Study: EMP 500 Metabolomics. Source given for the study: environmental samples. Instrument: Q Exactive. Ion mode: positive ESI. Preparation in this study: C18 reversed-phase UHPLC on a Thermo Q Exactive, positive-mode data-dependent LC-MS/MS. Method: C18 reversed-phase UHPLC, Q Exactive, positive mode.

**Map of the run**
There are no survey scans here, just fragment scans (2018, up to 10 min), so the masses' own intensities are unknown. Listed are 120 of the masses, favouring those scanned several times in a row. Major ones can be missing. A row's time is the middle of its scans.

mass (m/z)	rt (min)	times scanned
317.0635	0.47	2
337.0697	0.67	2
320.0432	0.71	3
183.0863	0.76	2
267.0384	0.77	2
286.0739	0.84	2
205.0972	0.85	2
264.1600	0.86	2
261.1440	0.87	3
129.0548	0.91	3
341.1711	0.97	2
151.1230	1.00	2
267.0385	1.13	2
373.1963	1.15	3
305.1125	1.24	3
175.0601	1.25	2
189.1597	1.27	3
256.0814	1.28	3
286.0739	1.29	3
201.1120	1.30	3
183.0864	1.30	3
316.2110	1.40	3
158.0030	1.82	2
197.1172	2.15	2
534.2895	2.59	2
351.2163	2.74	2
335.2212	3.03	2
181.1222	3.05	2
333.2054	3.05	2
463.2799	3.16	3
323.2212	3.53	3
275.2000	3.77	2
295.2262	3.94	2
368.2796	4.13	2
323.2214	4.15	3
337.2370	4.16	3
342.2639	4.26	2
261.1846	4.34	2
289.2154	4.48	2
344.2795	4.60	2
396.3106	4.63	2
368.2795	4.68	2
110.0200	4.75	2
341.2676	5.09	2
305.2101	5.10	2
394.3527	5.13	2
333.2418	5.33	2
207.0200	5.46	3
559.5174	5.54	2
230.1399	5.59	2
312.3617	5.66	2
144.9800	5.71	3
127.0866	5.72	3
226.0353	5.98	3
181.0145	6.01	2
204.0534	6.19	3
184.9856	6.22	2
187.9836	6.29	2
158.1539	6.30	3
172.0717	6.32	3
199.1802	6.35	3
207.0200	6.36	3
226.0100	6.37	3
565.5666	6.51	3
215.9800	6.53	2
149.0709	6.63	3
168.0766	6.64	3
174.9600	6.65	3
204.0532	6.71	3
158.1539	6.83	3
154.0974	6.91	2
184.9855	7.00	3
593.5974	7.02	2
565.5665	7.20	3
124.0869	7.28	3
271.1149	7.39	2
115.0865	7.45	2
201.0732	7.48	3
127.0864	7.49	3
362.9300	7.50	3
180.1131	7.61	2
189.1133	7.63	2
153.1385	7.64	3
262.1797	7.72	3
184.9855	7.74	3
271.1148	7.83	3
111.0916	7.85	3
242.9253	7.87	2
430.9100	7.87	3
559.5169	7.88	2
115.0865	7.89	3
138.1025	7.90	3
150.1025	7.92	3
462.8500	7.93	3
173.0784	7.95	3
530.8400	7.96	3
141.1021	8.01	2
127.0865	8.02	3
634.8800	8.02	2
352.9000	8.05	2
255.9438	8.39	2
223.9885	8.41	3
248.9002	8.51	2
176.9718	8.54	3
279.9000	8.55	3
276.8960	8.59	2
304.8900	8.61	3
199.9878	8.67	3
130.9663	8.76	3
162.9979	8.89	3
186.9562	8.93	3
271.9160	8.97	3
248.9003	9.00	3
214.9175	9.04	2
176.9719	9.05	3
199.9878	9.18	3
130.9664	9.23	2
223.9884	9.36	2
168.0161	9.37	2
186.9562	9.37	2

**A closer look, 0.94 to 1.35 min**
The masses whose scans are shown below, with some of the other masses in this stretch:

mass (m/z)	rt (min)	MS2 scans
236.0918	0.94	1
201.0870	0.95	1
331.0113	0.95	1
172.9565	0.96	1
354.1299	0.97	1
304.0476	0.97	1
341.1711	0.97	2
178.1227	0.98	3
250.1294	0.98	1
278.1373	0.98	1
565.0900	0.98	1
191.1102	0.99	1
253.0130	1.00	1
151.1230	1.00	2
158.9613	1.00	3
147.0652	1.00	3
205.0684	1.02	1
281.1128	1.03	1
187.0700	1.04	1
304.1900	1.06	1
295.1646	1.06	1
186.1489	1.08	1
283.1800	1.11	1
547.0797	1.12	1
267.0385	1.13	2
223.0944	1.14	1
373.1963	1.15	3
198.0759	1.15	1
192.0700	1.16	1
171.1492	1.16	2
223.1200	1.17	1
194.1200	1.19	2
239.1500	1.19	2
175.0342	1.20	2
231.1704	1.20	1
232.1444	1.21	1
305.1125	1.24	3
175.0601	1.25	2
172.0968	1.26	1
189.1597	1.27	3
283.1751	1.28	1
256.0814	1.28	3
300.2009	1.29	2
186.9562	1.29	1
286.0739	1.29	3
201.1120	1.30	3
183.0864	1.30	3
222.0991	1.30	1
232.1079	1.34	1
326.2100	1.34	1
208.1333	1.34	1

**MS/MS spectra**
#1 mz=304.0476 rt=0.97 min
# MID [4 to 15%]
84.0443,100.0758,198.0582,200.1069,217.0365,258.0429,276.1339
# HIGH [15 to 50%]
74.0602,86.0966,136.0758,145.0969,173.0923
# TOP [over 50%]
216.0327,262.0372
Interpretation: C11H14NO7S+; most likely C11H13NO7S as [M+H]+. No structure assigned. Confidence 0.94. Likely class: Carboxylic acids and derivatives.
Possible structures for C11H13NO7S [M+H]+ (probability):
- 2-acetamido-3-(4-sulfooxyphenyl)propanoic acid, CC(=O)NC(Cc1ccc(OS(=O)(=O)O)cc1)C(=O)O (in silico) 22%
- not listed 78%
Annotated peaks:
- 74.0602 C3H8NO+
- 84.0443 C4H6NO+
- 100.0758 C5H10NO+
- 136.0758 C8H10NO+
- 198.0582 C9H12NO2S+
- 216.0327 C8H10NO4S+
- 258.0429 C10H12NO5S+
- 262.0372 C9H12NO6S+

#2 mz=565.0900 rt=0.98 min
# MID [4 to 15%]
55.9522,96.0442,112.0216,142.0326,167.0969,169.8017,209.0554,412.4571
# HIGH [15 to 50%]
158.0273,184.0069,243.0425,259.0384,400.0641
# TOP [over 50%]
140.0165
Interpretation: Candidate ion formulas, none certain: C27H21N2O10S+, score 0.09. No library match.

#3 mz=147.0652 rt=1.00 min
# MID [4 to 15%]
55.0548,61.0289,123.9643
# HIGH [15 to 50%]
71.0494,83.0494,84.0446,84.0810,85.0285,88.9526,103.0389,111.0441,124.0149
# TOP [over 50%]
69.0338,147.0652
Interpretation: Losses from the precursor: 2 H2O to 111.0441, CH2O2 + H2O to 83.0494. By mass alone: 103.0389 C4H7O3+, 85.0285 C4H5O2+, 84.0810 C5H10N+, 84.0446 C4H6NO+, 83.0494 C5H7O+, 71.0494 C4H7O+, 69.0338 C4H5O+, 61.0289 C2H5O2+, 55.0548 C4H7+. Commonly read as 84.0810 (lysine or pipecolate immonium), 84.0446 (glutamate or glutamine fragment), though other structures fit. No formula scored well. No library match.

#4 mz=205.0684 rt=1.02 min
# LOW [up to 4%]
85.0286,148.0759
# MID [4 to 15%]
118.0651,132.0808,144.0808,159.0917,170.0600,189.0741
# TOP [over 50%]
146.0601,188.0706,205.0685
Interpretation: Ion formula probably C6H14NaO6+. Much of the strong signal is not assigned to this ion.

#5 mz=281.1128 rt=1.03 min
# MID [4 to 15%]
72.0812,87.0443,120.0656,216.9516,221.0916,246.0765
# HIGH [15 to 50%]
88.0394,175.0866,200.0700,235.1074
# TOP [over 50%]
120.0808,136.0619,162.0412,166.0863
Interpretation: Ion formula C13H17N2O5+; adduct and structure open. Confidence 1.00. Likely class: Carboxylic acids and derivatives.
Annotated peaks:
- 72.0812 C4H10N+
- 87.0443 C4H7O2+
- 88.0394 C3H6NO2+
- 120.0656 C4H10NO3+
- 120.0808 C8H10N+
- 166.0863 C9H12NO2+
- 175.0866 C10H11N2O+
- 200.0700 C12H10NO2+
- 221.0916 C11H13N2O3+
- 235.1074 C12H15N2O3+
- 246.0765 C13H12NO4+

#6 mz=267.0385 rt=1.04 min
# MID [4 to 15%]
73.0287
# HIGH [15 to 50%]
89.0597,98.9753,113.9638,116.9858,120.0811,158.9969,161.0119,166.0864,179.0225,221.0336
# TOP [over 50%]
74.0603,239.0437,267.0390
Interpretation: Reads as metal adduct ion. Confidence 0.75.

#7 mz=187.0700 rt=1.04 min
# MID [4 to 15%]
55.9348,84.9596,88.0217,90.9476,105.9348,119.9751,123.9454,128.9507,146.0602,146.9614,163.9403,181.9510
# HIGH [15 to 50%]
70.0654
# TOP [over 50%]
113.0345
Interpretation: By mass alone: 113.0345 C4H5N2O2+, 70.0654 C4H8N+. Commonly read as 70.0654 (proline immonium), though other structures fit. No formula scored well. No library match.

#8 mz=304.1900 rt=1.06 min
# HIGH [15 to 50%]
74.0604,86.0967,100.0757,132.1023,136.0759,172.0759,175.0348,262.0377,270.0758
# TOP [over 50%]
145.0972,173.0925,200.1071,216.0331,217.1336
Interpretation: Ion formula probably C18H26NO3+. Much of the strong signal is not assigned to this ion.

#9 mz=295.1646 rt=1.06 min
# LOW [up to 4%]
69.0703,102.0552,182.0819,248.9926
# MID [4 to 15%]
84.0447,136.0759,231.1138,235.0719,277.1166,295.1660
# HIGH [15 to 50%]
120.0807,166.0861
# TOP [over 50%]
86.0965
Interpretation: [M+H]+ of C15H22N2O4; a weak lead is H-Leu-Tyr-OH, CC(C)CC(N)C(=O)NC(Cc1ccc(O)cc1)C(=O)O or something close to it. Confidence 0.55. Likely class: Carboxylic acids and derivatives.
Annotated peaks:
- 84.0447 C4H6NO+
- 86.0965 C5H12N+
- 120.0807 C8H10N+
- 136.0759 C8H10NO+
- 166.0861 C9H12NO2+
- 231.1138 C13H15N2O2+
- 295.1660 C15H23N2O4+ (precursor)

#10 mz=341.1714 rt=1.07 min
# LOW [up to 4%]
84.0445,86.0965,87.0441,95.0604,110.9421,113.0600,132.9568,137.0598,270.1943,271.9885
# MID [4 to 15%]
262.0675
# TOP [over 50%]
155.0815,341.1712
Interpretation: By mass alone: 95.0604 C5H7N2+. Candidate ion formulas, none certain: C16H25N2O6+, score 0.17; C17H21N6O2+, score 0.12. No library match.

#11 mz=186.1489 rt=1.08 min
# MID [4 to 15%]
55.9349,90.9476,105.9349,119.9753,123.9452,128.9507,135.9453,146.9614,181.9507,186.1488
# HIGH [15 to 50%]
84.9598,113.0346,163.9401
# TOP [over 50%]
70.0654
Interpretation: C10H20NO2+; most likely C10H19NO2 as [M+H]+. No structure assigned. Confidence 0.90.
Annotated peaks:
- 70.0654 C4H8N+
- 186.1488 C10H20NO2+ (precursor)

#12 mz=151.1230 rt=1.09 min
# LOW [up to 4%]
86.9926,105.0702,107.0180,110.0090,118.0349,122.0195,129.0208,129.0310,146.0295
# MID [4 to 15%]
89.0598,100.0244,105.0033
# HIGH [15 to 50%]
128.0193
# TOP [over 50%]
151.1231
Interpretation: Ion formula probably C9H15N2+. The call may need more than this one scan.

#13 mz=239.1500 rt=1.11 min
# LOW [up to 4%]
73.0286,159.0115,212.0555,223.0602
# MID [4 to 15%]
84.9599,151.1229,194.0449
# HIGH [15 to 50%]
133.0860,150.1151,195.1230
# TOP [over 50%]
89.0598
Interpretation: Ion formula probably C10H23O6+. Confidence 0.70.
Possible structures for C10H22O6 [M+H]+ (probability):
- pentaethylene glycol, OCCOCCOCCOCCOCCO 41%
- not listed 59%
Annotated peaks:
- 89.0598 C4H9O2+
- 133.0860 C6H13O3+
- 195.1230 C8H19O5+

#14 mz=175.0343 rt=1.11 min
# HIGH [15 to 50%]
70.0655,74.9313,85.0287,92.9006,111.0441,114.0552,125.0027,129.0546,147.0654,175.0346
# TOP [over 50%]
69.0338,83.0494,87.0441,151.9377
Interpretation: Reads as inorganic or metal-containing ion. This scan alone may not settle the call. Confidence 0.78.

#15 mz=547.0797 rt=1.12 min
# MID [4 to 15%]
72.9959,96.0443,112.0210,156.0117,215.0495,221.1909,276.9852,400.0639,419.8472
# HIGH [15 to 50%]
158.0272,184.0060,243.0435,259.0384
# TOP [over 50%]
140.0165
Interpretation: Candidate ion formulas, none certain: C27H19N2O9S+, score 0.10. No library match.

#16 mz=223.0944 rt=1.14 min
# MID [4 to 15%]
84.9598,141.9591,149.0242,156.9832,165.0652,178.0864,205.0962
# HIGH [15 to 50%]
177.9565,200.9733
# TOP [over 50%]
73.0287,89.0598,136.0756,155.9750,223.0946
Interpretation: Ion formula C10H16NaO4+; adduct and structure open. Another ion of the same compound would help confirm this.

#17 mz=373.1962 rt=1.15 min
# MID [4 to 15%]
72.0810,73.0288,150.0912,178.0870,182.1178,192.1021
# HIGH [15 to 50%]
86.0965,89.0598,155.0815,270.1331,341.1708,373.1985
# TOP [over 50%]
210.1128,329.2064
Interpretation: Ion formula probably C17H29N2O7+. Another ion of the same compound would help confirm this. Confidence 0.53.
Annotated peaks:
- 72.0810 C4H10N+
- 73.0288 C3H5O2+
- 86.0965 C5H12N+
- 89.0598 C4H9O2+
- 150.0912 C9H12NO+
- 155.0815 C7H11N2O2+
- 178.0870 C10H12NO2+
- 182.1178 C10H16NO2+
- 192.1021 C11H14NO2+
- 210.1128 C11H16NO3+
- 270.1331 C13H20NO5+
- 329.2064 C16H29N2O5+
- 341.1708 C16H25N2O6+
- 373.1985 C17H29N2O7+ (precursor)

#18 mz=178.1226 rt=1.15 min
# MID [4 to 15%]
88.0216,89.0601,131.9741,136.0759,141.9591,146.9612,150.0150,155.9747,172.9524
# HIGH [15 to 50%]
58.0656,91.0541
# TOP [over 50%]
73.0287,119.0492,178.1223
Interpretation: Ion formula C11H16NO+; adduct and structure open. Confidence 1.00.
Possible structures for C11H16NO [M]+ (probability):
- trimethyl(phenacyl)azanium, C[N+](C)(C)CC(=O)c1ccccc1 40%
- (2-formylphenyl)methyl-trimethylazanium, C[N+](C)(C)Cc1ccccc1C=O 14%
- (3-formylphenyl)methyl-trimethylazanium, C[N+](C)(C)Cc1cccc(C=O)c1 10%
- (4-formylphenyl)methyl-trimethylazanium, C[N+](C)(C)Cc1ccc(C=O)cc1 3%
- not listed 33%
Annotated peaks:
- 58.0656 C3H8N+
- 91.0541 C7H7+
- 119.0492 C8H7O+
- 136.0759 C8H10NO+
- 178.1223 C11H16NO+ (precursor)

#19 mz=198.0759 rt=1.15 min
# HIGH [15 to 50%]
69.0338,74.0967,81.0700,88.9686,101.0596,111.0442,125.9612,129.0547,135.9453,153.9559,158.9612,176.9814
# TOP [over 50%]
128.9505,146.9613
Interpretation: Ion formula probably C9H12NO4+. Much of the strong signal is not assigned to this ion.

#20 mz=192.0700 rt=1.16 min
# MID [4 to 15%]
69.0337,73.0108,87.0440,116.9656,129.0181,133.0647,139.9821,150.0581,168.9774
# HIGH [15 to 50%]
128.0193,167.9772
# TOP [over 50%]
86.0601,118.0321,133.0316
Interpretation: By mass alone: 87.0440 C4H7O2+, 86.0601 C4H8NO+, 69.0337 C4H5O+. No formula scored well. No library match.

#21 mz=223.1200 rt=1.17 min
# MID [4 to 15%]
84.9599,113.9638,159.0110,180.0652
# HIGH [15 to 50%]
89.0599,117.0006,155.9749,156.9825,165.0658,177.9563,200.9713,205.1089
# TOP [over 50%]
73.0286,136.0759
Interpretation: Losses from the precursor: H2O to 205.1089. By mass alone: 136.0759 C8H10NO+, 89.0599 C4H9O2+, 73.0286 C3H5O2+. Commonly read as 136.0759 (tyrosine immonium), 89.0599 (polyethylene glycol unit), though other structures fit. No formula scored well. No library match.

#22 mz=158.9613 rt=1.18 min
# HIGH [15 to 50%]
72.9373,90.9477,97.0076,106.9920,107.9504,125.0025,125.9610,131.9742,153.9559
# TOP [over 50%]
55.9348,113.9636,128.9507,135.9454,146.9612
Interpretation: Reads as salt cluster ion. Confidence 0.80.

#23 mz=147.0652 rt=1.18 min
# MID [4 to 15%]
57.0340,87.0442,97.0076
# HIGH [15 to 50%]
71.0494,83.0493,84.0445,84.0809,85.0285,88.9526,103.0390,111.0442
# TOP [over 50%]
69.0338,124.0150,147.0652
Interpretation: Losses from the precursor: 2 H2O to 111.0442, C2H4O2 to 87.0442, CH2O2 + H2O to 83.0493. By mass alone: 103.0390 C4H7O3+, 87.0442 C4H7O2+, 85.0285 C4H5O2+, 84.0809 C5H10N+, 84.0445 C4H6NO+, 83.0493 C5H7O+, 71.0494 C4H7O+, 69.0338 C4H5O+, 57.0340 C3H5O+. Commonly read as 84.0809 (lysine or pipecolate immonium), 84.0445 (glutamate or glutamine fragment), though other structures fit. No formula scored well. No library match.

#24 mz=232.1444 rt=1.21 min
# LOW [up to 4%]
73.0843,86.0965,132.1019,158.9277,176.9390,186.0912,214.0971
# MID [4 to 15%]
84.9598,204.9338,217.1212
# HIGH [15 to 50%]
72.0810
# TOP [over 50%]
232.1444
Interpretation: C13H18N3O+; most likely C13H17N3O as [M+H]+. No structure assigned. Confidence 0.76.
Annotated peaks:
- 72.0810 C4H10N+
- 86.0965 C5H12N+
- 186.0912 C12H12NO+
- 217.1212 C12H15N3O+•
- 232.1444 C13H18N3O+ (precursor)

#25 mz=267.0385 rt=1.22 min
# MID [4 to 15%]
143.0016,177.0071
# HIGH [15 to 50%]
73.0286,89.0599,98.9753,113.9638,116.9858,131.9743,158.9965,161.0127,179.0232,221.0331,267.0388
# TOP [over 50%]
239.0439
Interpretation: Reads as metal adduct ion. Confidence 0.75.

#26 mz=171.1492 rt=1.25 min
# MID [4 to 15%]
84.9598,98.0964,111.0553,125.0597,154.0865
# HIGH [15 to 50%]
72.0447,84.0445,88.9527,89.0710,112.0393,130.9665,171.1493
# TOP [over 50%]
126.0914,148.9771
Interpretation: C9H19N2O+; most likely C9H18N2O as [M+H]+. No structure assigned. This scan alone may not settle the call. Confidence 0.83.
Possible structures for C9H18N2O [M+H]+ (probability):
- 3-Cyclohexyl-1,1-dimethylurea, CN(C)C(=O)NC1CCCCC1 10%
- 1-Cyclohexyl-3-ethylurea, CCNC(=O)NC1CCCCC1 3%
- not listed 87%
Annotated peaks:
- 72.0447 C3H6NO+
- 84.0445 C4H6NO+
- 89.0710 C3H9N2O+
- 98.0964 C6H12N+
- 126.0914 C7H12NO+
- 171.1493 C9H19N2O+ (precursor)

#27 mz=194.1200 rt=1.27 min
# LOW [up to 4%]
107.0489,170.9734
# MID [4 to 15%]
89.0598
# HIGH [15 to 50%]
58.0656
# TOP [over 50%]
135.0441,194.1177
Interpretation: C11H16NO2+; most likely C11H15NO2 as [M+H]+. No structure assigned. Confidence 0.84.
Possible structures for C11H15NO2 [M+H]+ (probability):
- Butyl 4-aminobenzoate, CCCCOC(=O)c1ccc(N)cc1 20%
- pentyl pyridine-4-carboxylate, CCCCCOC(=O)c1ccncc1 4%
- not listed 76%
Annotated peaks:
- 58.0656 C3H8N+
- 107.0489 C7H7O+
- 135.0441 C8H7O2+
- 194.1177 C11H16NO2+ (precursor)

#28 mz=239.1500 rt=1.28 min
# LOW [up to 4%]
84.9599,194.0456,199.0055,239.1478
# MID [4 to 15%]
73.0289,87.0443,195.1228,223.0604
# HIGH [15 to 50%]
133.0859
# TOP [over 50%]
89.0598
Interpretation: Ion formula C10H23O6+; adduct and structure open. Confidence 1.00. Likely class: Organooxygen compounds. May be an in-source fragment.
Annotated peaks:
- 73.0289 C3H5O2+
- 87.0443 C4H7O2+
- 89.0598 C4H9O2+
- 133.0859 C6H13O3+
- 195.1228 C8H19O5+
- 239.1478 C10H23O6+ (precursor)

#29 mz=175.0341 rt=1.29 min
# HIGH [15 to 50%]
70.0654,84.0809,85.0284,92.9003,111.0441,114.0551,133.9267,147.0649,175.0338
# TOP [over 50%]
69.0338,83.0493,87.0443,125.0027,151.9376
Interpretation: Reads as inorganic or metal-containing ion. This scan alone may not settle the call. Confidence 0.78.

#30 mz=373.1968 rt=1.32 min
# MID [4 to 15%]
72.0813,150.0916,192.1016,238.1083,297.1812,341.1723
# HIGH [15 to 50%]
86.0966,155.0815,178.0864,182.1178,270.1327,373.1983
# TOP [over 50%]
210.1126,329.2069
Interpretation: Losses from the precursor: CO2 to 329.2069. By mass alone: 150.0916 C9H12NO+, 86.0966 C5H12N+, 72.0813 C4H10N+. Commonly read as 86.0966 (leucine or isoleucine immonium), though other structures fit. Candidate ion formulas, none certain: C17H29N2O7+, score 0.39. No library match.

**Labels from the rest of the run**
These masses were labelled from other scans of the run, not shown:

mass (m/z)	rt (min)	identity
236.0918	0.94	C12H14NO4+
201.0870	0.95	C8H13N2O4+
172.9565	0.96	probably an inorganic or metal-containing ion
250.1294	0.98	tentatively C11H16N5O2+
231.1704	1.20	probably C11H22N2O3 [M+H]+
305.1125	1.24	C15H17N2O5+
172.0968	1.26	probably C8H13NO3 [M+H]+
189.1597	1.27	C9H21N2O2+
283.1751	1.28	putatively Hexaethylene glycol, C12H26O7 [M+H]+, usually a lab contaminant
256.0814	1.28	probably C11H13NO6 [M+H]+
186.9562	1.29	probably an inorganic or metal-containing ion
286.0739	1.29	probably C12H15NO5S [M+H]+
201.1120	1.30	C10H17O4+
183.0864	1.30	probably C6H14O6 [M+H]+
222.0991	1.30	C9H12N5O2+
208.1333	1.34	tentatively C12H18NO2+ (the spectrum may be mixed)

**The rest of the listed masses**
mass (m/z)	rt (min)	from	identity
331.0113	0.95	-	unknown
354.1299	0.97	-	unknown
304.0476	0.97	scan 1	probably C11H13NO7S [M+H]+
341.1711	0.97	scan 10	unknown
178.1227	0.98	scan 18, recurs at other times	C11H16NO+ (perhaps background, or a peak's tail)
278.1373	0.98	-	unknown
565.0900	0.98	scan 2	unknown
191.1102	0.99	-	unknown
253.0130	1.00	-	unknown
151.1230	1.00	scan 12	tentatively C9H15N2+
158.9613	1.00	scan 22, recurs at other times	probably a salt cluster ion (perhaps background, or a peak's tail)
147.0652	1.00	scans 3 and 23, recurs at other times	unknown (perhaps background, or a peak's tail)
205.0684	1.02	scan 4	tentatively C6H14NaO6+ (the spectrum may be mixed)
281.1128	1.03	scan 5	C13H17N2O5+
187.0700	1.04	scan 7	unknown
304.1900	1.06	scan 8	tentatively C18H26NO3+ (the spectrum may be mixed)
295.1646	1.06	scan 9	tentatively H-Leu-Tyr-OH or an isomer, C15H22N2O4 [M+H]+
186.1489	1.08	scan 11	probably C10H19NO2 [M+H]+
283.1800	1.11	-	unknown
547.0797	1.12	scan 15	unknown
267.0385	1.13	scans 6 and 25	probably a metal adduct ion
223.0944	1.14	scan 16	probably C10H16NaO4+
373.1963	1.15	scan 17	tentatively C17H29N2O7+
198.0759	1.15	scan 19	tentatively C9H12NO4+ (the spectrum may be mixed)
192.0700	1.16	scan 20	unknown
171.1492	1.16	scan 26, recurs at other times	probably C9H18N2O [M+H]+ (perhaps background, or a peak's tail)
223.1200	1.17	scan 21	unknown
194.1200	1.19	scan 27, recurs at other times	probably C11H15NO2 [M+H]+ (perhaps background, or a peak's tail)
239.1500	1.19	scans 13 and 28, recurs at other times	tentatively C10H23O6+ (perhaps background, or a peak's tail)
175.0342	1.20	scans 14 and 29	probably an inorganic or metal-containing ion
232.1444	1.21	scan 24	probably C13H17N3O [M+H]+
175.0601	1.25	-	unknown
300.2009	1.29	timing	probably [M+NH4]+ of the molecule that gives 283.1751 (putatively Hexaethylene glycol), usually a lab contaminant
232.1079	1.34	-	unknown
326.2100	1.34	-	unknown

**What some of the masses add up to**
- At 1.28 min, 2 masses probably come from one molecule, putatively Hexaethylene glycol (C12H26O7), usually a lab contaminant: 283.1751 [M+H]+ and 300.2009 [M+NH4]+.